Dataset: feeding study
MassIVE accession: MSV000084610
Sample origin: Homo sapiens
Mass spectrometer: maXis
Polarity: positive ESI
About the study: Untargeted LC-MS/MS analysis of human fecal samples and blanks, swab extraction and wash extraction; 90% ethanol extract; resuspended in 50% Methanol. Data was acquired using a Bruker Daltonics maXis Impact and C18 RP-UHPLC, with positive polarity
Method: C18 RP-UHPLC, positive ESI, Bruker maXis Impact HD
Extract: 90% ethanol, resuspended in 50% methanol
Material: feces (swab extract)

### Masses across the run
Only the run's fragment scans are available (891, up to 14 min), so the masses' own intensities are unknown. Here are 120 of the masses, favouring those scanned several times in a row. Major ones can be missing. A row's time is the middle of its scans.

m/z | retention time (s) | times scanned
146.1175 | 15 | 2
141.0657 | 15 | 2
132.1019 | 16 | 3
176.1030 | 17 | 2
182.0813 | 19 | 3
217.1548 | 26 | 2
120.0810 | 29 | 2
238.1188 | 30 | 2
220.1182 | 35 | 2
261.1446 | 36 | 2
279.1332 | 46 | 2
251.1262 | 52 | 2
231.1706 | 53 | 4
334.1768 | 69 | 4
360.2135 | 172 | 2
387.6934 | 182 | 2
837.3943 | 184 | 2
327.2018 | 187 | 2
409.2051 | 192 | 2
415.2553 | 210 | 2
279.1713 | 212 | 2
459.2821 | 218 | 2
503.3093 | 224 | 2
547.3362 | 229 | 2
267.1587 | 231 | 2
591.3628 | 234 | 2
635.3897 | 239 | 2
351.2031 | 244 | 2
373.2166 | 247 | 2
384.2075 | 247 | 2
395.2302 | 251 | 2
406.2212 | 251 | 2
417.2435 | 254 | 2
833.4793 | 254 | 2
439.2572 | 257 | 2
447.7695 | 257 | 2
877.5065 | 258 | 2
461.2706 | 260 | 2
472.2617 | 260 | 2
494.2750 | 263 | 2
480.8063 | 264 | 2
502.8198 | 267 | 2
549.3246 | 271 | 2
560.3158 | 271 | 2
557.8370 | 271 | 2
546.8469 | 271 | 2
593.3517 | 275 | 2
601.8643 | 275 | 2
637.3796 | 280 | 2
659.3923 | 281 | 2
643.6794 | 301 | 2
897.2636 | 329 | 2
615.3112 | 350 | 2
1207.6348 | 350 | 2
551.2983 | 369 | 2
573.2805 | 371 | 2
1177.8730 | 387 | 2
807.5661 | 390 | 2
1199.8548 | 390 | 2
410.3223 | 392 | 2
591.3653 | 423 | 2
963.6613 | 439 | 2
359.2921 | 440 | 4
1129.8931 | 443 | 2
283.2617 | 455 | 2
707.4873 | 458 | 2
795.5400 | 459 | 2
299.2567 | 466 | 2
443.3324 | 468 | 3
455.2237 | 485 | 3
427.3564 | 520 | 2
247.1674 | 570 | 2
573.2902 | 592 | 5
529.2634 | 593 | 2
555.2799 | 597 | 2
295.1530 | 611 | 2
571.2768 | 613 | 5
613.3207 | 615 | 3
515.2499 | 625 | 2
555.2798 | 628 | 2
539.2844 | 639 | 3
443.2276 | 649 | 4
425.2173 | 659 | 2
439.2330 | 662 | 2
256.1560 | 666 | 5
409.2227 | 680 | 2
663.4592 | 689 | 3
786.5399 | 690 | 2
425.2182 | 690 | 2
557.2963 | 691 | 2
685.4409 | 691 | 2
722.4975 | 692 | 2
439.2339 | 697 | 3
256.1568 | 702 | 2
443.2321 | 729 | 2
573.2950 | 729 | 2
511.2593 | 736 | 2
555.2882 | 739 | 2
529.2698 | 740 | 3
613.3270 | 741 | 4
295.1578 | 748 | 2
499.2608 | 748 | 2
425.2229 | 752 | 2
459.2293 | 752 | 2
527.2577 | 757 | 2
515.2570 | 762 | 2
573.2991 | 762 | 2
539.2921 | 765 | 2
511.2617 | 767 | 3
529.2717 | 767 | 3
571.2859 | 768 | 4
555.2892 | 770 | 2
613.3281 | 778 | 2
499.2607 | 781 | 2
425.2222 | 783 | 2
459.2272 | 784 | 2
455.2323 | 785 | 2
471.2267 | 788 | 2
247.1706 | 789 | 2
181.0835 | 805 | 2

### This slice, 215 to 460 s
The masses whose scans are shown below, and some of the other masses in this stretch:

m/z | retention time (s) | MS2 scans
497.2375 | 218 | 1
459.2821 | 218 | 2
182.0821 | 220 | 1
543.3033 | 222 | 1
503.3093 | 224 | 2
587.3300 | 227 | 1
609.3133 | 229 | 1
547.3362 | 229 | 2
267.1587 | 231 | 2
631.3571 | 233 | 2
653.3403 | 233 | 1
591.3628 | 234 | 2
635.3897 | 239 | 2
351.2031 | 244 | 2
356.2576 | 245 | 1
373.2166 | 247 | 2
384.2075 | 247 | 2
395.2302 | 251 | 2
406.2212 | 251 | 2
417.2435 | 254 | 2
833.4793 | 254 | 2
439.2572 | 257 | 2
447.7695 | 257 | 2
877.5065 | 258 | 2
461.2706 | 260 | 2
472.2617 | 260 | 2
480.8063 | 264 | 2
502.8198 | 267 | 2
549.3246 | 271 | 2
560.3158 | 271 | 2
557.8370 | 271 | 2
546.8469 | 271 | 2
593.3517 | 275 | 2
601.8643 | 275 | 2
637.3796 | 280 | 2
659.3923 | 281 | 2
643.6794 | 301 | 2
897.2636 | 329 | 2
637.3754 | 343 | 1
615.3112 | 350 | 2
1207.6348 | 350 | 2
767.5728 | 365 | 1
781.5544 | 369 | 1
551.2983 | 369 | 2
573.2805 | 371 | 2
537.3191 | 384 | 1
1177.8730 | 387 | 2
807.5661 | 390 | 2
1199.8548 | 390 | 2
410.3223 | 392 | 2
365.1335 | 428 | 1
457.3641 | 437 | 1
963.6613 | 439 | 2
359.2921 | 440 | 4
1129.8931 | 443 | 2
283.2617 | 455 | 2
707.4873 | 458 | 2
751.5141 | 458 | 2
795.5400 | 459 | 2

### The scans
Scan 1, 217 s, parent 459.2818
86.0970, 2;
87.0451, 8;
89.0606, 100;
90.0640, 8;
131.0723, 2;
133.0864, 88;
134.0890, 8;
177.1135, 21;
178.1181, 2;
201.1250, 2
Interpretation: [M+H]+ of C20H42O11: decaethylene glycol, OCCOCCOCCOCCOCCOCCOCCOCCOCCOCCO. Class: Organooxygen compounds.
Chance of each structure for C20H42O11 [M+H]+:
decaethylene glycol, OCCOCCOCCOCCOCCOCCOCCOCCOCCOCCO: 0.90
not listed: 0.10
Peaks:
m/z 177.1135 C8H17O4+ from *CCOCCOCCOCCO
m/z 133.0864 C6H13O3+ from *CCOCCOCCO
m/z 89.0606 C4H9O2+ from *CCOCCO
m/z 87.0451 C4H7O2+

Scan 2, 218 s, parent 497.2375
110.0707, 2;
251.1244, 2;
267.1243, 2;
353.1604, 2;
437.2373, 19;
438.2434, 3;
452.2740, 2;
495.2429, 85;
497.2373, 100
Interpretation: Comes out with scan 1, and together they fit one molecule, C20H42O11, as [M+H]+ there and [M+K]+ here. That would make the ion C20H42KO11+.

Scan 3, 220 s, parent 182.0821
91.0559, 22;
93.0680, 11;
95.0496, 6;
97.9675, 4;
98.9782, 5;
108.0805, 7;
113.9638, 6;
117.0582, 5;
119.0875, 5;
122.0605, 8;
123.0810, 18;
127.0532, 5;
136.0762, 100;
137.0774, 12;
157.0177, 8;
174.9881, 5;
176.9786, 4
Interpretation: C9H12NO3+; most likely C9H11NO3 as [M+H]+. No structure assigned.
Peaks:
m/z 136.0762 C8H10NO+ (loss of CH2O2)
m/z 123.0810 C8H11O+ (loss of CHNO2)
m/z 122.0605 C7H8NO+ (loss of C2H4O2)
m/z 108.0805 C7H10N+ (loss of C2H2O3)
m/z 95.0496 C6H7O+ (loss of C3H5NO2)
m/z 93.0680 C7H9+ (loss of C2H3NO3)
m/z 91.0559 C7H7+ (loss of C2H5NO3)

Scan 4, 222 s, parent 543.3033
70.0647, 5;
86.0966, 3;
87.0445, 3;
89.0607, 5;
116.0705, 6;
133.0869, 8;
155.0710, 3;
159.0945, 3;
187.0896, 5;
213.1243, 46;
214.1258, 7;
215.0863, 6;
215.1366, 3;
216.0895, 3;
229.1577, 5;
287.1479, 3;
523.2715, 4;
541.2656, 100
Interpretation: Tentative composition C24H47O13+. A better scan would help confirm this. Much of the strong signal is not assigned to this ion.

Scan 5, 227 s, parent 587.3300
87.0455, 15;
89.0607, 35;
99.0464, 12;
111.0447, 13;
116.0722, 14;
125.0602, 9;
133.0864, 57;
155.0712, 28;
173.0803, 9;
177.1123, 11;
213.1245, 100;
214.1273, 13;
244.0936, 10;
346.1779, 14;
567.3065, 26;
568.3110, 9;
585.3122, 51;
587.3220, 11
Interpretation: Composition C26H51O14+; not identified further. A better scan would help confirm this.

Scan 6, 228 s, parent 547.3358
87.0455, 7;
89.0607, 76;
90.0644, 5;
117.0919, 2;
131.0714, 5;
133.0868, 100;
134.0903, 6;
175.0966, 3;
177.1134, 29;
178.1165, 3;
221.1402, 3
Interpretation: [M+H]+ of C24H50O13, probably dodecaethylene glycol, OCCOCCOCCOCCOCCOCCOCCOCCOCCOCCOCCOCCO. Class: Organooxygen compounds.
Chance of each structure for C24H50O13 [M+H]+:
dodecaethylene glycol, OCCOCCOCCOCCOCCOCCOCCOCCOCCOCCOCCOCCO: 0.83
not listed: 0.17
Peaks:
m/z 177.1134 C8H17O4+ from *CCOCCOCCOCCO
m/z 133.0868 C6H13O3+ from *CCOCCOCCO
m/z 131.0714 C6H11O3+
m/z 89.0607 C4H9O2+ from *CCOCCO
m/z 87.0455 C4H7O2+

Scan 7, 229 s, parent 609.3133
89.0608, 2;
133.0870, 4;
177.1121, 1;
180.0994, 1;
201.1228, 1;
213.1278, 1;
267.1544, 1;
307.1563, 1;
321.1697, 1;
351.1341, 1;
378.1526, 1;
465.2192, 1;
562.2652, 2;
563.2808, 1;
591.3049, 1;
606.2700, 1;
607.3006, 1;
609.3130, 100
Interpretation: C26H50NaO14+; most likely C26H50O14 as [M+Na]+. No structure assigned. Another ion of the same compound would help confirm this.
Peaks:
m/z 609.3130 C26H50NaO14+ (precursor)
m/z 591.3049 C26H48NaO13+ (loss of H2O)
m/z 465.2192 C17H37O14+ (loss of C9H13Na)
m/z 307.1563 C17H23O5+
m/z 267.1544 C13H24NaO4+
m/z 213.1278 C15H17O+
m/z 177.1121 C8H17O4+
m/z 133.0870 C6H13O3+
m/z 89.0608 C4H9O2+

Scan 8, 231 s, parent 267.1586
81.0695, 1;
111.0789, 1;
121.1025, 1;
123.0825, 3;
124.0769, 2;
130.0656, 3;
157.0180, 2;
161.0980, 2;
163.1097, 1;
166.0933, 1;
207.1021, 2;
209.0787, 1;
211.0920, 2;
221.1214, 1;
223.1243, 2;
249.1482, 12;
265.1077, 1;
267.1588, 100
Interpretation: Tentative composition C15H23O4+.

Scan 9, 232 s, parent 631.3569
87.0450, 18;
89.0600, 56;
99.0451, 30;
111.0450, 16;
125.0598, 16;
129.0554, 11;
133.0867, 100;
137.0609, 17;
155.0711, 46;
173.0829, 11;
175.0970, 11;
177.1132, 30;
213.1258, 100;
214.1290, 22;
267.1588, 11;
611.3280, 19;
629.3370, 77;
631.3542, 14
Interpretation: Tentative composition C28H55O15+. A better scan would help confirm this.
Peaks:
m/z 631.3542 C28H55O15+ (precursor)
m/z 267.1588 C15H23O4+
m/z 213.1258 C15H17O+
m/z 177.1132 C8H17O4+
m/z 175.0970 C8H15O4+
m/z 155.0711 C8H11O3+
m/z 137.0609 C8H9O2+
m/z 133.0867 C6H13O3+
m/z 129.0554 C6H9O3+
m/z 125.0598 C7H9O2+
m/z 111.0450 C6H7O2+
m/z 99.0451 C5H7O2+
m/z 89.0600 C4H9O2+
m/z 87.0450 C4H7O2+

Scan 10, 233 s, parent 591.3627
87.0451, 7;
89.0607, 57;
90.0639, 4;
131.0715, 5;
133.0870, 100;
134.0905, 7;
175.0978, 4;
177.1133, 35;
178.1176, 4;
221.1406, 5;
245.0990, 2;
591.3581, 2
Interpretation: [M+H]+ of C26H54O14, probably HO-PEG13-OH, OCCOCCOCCOCCOCCOCCOCCOCCOCCOCCOCCOCCOCCO. A better scan would help confirm this.
Chance of each structure for C26H54O14 [M+H]+:
HO-PEG13-OH, OCCOCCOCCOCCOCCOCCOCCOCCOCCOCCOCCOCCOCCO: 0.74
not listed: 0.26
Peaks:
m/z 591.3581 C26H55O14+ (precursor)
m/z 221.1406 C10H21O5+ from *CCOCCOCCOCCOCCO
m/z 177.1133 C8H17O4+ from *CCOCCOCCOCCO
m/z 175.0978 C8H15O4+
m/z 133.0870 C6H13O3+ from *CCOCCOCCO
m/z 131.0715 C6H11O3+
m/z 89.0607 C4H9O2+ from *CCOCCO
m/z 87.0451 C4H7O2+

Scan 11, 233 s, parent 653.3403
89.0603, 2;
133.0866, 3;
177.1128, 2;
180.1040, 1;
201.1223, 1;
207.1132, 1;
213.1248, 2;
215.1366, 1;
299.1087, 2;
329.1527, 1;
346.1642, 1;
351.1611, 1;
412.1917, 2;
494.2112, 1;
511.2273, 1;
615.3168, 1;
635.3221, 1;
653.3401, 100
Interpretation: Tentative composition C28H54NaO15+. Another ion of the same compound would help confirm this.
Peaks:
m/z 653.3401 C28H54NaO15+ (precursor)
m/z 635.3221 C28H52NaO14+ (loss of H2O)
m/z 177.1128 C8H17O4+
m/z 133.0866 C6H13O3+
m/z 89.0603 C4H9O2+

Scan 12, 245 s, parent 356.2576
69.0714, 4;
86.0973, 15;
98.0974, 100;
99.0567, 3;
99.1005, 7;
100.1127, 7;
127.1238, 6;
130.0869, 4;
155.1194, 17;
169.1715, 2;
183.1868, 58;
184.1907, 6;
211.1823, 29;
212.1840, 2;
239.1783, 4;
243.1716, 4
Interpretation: Tentative composition C18H34N3O4+.
Peaks:
m/z 211.1823 C12H23N2O+ (loss of C6H11NO3)
m/z 183.1868 C11H23N2+ (loss of C7H11NO4)
m/z 155.1194 C8H15N2O+
m/z 130.0869 C6H12NO2+
m/z 127.1238 C7H15N2+
m/z 100.1127 C6H14N+
m/z 98.0974 C6H12N+
m/z 86.0973 C5H12N+
m/z 69.0714 C5H9+

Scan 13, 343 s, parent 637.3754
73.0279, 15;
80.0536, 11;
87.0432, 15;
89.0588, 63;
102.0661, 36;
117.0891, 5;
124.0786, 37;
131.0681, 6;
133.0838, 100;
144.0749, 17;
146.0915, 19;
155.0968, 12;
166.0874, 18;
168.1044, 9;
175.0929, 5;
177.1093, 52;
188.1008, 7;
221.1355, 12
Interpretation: Tentative composition C38H53O8+. Another ion of the same compound would help confirm this. Much of the strong signal is not assigned to this ion.

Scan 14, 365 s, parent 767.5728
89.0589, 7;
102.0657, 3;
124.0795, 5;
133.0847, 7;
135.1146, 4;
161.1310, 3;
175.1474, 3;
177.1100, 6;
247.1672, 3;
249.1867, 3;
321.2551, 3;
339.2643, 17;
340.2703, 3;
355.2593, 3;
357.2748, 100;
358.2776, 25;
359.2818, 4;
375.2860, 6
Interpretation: Tentative composition C48H77O7+. The selected precursor is its M+2 isotope peak.

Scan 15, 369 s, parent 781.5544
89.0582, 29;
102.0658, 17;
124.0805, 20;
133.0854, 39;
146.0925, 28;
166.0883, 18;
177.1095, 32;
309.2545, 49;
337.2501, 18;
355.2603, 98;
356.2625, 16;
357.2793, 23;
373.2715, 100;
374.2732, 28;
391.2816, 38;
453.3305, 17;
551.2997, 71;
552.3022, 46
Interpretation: Tentative composition C48H77O8+. A better scan would help confirm this.
Peaks:
m/z 391.2816 C24H39O4+
m/z 373.2715 C24H37O3+
m/z 357.2793 C24H37O2+
m/z 355.2603 C24H35O2+
m/z 337.2501 C24H33O+
m/z 309.2545 C23H33+

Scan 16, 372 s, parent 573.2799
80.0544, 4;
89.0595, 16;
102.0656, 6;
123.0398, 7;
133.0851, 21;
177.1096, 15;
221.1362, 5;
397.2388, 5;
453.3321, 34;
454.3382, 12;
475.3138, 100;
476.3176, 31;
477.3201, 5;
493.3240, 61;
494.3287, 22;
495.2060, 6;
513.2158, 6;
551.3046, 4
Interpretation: C30H46NaO7S+; most likely C30H46O7S as [M+Na]+. No structure assigned.
Peaks:
m/z 493.3240 C30H46NaO4+ (loss of SO3)
m/z 475.3138 C30H44NaO3+ (loss of H2O4S)
m/z 453.3321 C28H46NaO3+ (loss of C2O4S)
m/z 123.0398 C5H8NaO2+

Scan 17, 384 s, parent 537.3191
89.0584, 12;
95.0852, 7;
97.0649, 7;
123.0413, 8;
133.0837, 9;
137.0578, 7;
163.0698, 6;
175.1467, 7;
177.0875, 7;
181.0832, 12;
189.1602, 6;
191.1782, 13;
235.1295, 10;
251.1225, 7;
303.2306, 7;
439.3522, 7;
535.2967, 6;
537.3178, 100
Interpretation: Tentative composition C31H46NaO6+. Another ion of the same compound would help confirm this.
Peaks:
m/z 537.3178 C31H46NaO6+ (precursor)
m/z 251.1225 C12H20NaO4+
m/z 235.1295 C12H20NaO3+
m/z 181.0832 C8H14NaO3+
m/z 177.0875 C9H14NaO2+
m/z 123.0413 C5H8NaO2+
m/z 97.0649 C6H9O+
m/z 95.0852 C7H11+

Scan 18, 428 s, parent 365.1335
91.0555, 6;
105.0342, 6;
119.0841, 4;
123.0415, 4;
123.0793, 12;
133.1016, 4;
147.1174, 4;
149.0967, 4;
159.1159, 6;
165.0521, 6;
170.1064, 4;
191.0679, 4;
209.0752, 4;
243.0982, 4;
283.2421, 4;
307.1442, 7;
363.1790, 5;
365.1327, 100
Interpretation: Tentative composition C20H22NaO5+. A better scan would help confirm this.
Peaks:
m/z 365.1327 C20H22NaO5+ (precursor)
m/z 243.0982 C13H16NaO3+ (loss of C7H6O2)
m/z 191.0679 C9H12NaO3+ (loss of C11H10O2)
m/z 165.0521 C7H10NaO3+
m/z 149.0967 C10H13O+
m/z 147.1174 C11H15+
m/z 133.1016 C10H13+
m/z 123.0415 C5H8NaO2+
m/z 105.0342 C7H5O+
m/z 91.0555 C7H7+

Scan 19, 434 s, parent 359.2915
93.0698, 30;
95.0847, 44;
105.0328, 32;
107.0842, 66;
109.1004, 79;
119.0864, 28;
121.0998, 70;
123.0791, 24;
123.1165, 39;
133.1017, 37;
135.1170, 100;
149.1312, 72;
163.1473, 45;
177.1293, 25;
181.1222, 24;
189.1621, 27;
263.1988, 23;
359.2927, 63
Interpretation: Tentative composition C24H39O2+. A better scan would help confirm this.
Chance of each structure for C24H40O3 [M+H-H2O]+:
Lithocholic acid, CC(CCC(=O)O)C1CCC2C3CCC4CC(O)CCC4(C)C3CCC12C: 0.34
CC(CCC(=O)O)C1CCC2C3CCC4CCCC(O)C4(C)C3CCC12C: 0.03
not listed: 0.63
Peaks:
m/z 359.2927 C24H39O2+ (precursor)
m/z 263.1988 C17H27O2+ (loss of C7H12)
m/z 189.1621 C14H21+ (loss of C10H18O2)
m/z 181.1222 C11H17O2+ (loss of C13H22)
m/z 177.1293 C12H17O+ (loss of C12H22O)
m/z 163.1473 C12H19+ (loss of C12H20O2)
m/z 149.1312 C11H17+
m/z 135.1170 C10H15+
m/z 133.1017 C10H13+
m/z 123.1165 C9H15+
m/z 123.0791 C8H11O+
m/z 121.0998 C9H13+
m/z 119.0864 C9H11+
m/z 109.1004 C8H13+
m/z 107.0842 C8H11+
m/z 105.0328 C7H5O+
m/z 95.0847 C7H11+
m/z 93.0698 C7H9+

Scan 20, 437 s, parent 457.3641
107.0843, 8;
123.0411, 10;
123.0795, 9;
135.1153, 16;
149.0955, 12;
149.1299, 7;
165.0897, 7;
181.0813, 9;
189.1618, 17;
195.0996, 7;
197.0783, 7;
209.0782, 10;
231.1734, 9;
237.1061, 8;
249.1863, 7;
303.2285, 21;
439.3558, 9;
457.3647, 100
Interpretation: Tentative composition C30H49O3+.
Peaks:
m/z 457.3647 C30H49O3+ (precursor)
m/z 439.3558 C30H47O2+ (loss of H2O)
m/z 303.2285 C20H31O2+ (loss of C10H18O)
m/z 249.1863 C16H25O2+
m/z 231.1734 C16H23O+
m/z 195.0996 C11H15O3+
m/z 189.1618 C14H21+
m/z 165.0897 C10H13O2+
m/z 149.0955 C10H13O+
m/z 135.1153 C10H15+
m/z 123.0795 C8H11O+
m/z 107.0843 C8H11+

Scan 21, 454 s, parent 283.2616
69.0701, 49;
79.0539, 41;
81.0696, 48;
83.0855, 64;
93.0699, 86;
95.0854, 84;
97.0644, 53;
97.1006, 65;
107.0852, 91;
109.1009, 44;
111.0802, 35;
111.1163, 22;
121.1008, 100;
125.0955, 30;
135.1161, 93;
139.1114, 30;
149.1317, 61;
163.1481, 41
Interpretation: C18H35O2+; most likely C18H34O2 as [M+H]+. No structure assigned. Class: Fatty Acyls.
Peaks:
m/z 149.1317 C11H17+
m/z 139.1114 C9H15O+ (loss of C9H20O)
m/z 135.1161 C10H15+
m/z 125.0955 C8H13O+ (loss of C10H22O)
m/z 121.1008 C9H13+
m/z 111.1163 C8H15+ (loss of C10H20O2)
m/z 111.0802 C7H11O+ (loss of C11H24O)
m/z 109.1009 C8H13+ (loss of C10H22O2)
m/z 107.0852 C8H11+
m/z 97.1006 C7H13+ (loss of C11H22O2)
m/z 97.0644 C6H9O+ (loss of C12H26O)
m/z 95.0854 C7H11+ (loss of C11H24O2)
m/z 93.0699 C7H9+
m/z 83.0855 C6H11+
m/z 81.0696 C6H9+
m/z 79.0539 C6H7+
m/z 69.0701 C5H9+

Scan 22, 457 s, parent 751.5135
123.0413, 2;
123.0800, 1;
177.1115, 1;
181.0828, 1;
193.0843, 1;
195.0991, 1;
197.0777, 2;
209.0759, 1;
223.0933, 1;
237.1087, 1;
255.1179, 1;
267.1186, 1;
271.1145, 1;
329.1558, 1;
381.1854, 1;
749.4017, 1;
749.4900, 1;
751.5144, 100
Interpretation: Tentative composition C37H76NaO13+. Another ion of the same compound would help confirm this.
Peaks:
m/z 751.5144 C37H76NaO13+ (precursor)
m/z 177.1115 C8H17O4+
m/z 123.0800 C8H11O+

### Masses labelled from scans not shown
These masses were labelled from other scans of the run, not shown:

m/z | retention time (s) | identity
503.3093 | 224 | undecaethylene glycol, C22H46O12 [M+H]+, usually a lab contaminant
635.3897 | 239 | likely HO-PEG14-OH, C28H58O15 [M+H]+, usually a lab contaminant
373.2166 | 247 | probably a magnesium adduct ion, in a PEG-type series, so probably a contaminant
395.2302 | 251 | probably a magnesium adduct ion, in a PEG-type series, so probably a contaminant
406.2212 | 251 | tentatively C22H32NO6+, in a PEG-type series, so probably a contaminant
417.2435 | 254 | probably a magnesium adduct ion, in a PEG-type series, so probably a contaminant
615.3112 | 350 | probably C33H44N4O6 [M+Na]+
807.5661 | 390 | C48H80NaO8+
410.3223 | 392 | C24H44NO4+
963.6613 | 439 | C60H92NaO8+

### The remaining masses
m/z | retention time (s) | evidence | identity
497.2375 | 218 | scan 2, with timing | probably [M+K]+ of the molecule that gives 459.2821 (decaethylene glycol), usually a lab contaminant
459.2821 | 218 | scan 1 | decaethylene glycol, C20H42O11 [M+H]+, usually a lab contaminant
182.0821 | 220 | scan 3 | probably C9H11NO3 [M+H]+
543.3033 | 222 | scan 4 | tentatively C24H47O13+ (the spectrum may be mixed), in a PEG-type series, so probably a contaminant
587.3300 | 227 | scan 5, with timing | probably [M+H]+ of the molecule that gives 609.3133 (C26H50O14)
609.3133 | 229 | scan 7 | probably C26H50O14 [M+Na]+
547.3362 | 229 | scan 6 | likely dodecaethylene glycol, C24H50O13 [M+H]+, usually a lab contaminant
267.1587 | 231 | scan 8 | tentatively C15H23O4+
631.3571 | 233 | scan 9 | tentatively C28H55O15+, in a PEG-type series, so probably a contaminant
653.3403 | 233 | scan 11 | tentatively C28H54NaO15+
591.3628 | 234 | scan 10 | likely HO-PEG13-OH, C26H54O14 [M+H]+, usually a lab contaminant
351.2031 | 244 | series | probably a PEG-type polymer or detergent, in a series 44.026 Da apart in neutral mass
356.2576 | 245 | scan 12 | tentatively C18H34N3O4+
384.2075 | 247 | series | probably a PEG-type polymer or detergent, in a series 44.026 Da apart in neutral mass
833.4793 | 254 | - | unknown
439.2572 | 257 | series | probably a PEG-type polymer or detergent, in a series 44.026 Da apart in neutral mass
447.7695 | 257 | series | probably a PEG-type polymer or detergent, in a series 44.026 Da apart in neutral mass
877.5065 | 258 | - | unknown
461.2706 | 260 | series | probably a PEG-type polymer or detergent, in a series 44.026 Da apart in neutral mass
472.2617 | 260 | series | probably a PEG-type polymer or detergent, in a series 44.026 Da apart in neutral mass
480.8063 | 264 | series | probably a PEG-type polymer or detergent, in a series 44.026 Da apart in neutral mass
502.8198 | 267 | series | probably a PEG-type polymer or detergent, in a series 44.026 Da apart in neutral mass
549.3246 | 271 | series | probably a PEG-type polymer or detergent, in a series 44.026 Da apart in neutral mass
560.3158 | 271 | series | probably a PEG-type polymer or detergent, in a series 44.026 Da apart in neutral mass
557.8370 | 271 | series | probably a PEG-type polymer or detergent, in a series 44.026 Da apart in neutral mass
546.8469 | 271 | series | probably a PEG-type polymer or detergent, in a series 44.026 Da apart in neutral mass
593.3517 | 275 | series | probably a PEG-type polymer or detergent, in a series 44.026 Da apart in neutral mass
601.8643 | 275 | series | probably a PEG-type polymer or detergent, in a series 44.026 Da apart in neutral mass
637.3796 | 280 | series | probably a PEG-type polymer or detergent, in a series 44.026 Da apart in neutral mass
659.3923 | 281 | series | probably a PEG-type polymer or detergent, in a series 44.026 Da apart in neutral mass
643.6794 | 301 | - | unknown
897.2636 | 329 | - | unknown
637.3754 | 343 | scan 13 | tentatively C38H53O8+ (the spectrum may be mixed)
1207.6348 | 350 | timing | probably [2M+Na]+ of the molecule that gives 615.3112 (C33H44N4O6)
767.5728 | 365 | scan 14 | perhaps an isotope peak of C48H77O7+
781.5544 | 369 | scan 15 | tentatively C48H77O8+
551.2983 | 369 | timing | probably [M+H]+ of the molecule that gives 573.2805 (C30H46O7S)
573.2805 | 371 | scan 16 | probably C30H46O7S [M+Na]+
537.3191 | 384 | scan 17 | tentatively C31H46NaO6+
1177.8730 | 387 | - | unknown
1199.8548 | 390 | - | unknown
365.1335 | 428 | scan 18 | tentatively C20H22NaO5+
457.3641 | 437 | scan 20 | tentatively C30H49O3+
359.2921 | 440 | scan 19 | tentatively C24H39O2+
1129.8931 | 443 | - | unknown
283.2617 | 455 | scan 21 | probably C18H34O2 [M+H]+
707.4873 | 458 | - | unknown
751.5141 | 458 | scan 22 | tentatively C37H76NaO13+
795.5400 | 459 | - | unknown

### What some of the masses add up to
- At 218 s, 2 masses probably come from one molecule, decaethylene glycol (C20H42O11), usually a lab contaminant: 459.2821 [M+H]+ and 497.2375 [M+K]+.
- At 229 s, 2 masses probably come from one molecule, C26H50O14: 609.3133 [M+Na]+ and 587.3300 [M+H]+.
- At 350 s, 2 masses probably come from one molecule, C33H44N4O6: 615.3112 [M+Na]+ and 1207.6348 [2M+Na]+.
- At 371 s, 2 masses probably come from one molecule, C30H46O7S: 573.2805 [M+Na]+ and 551.2983 [M+H]+.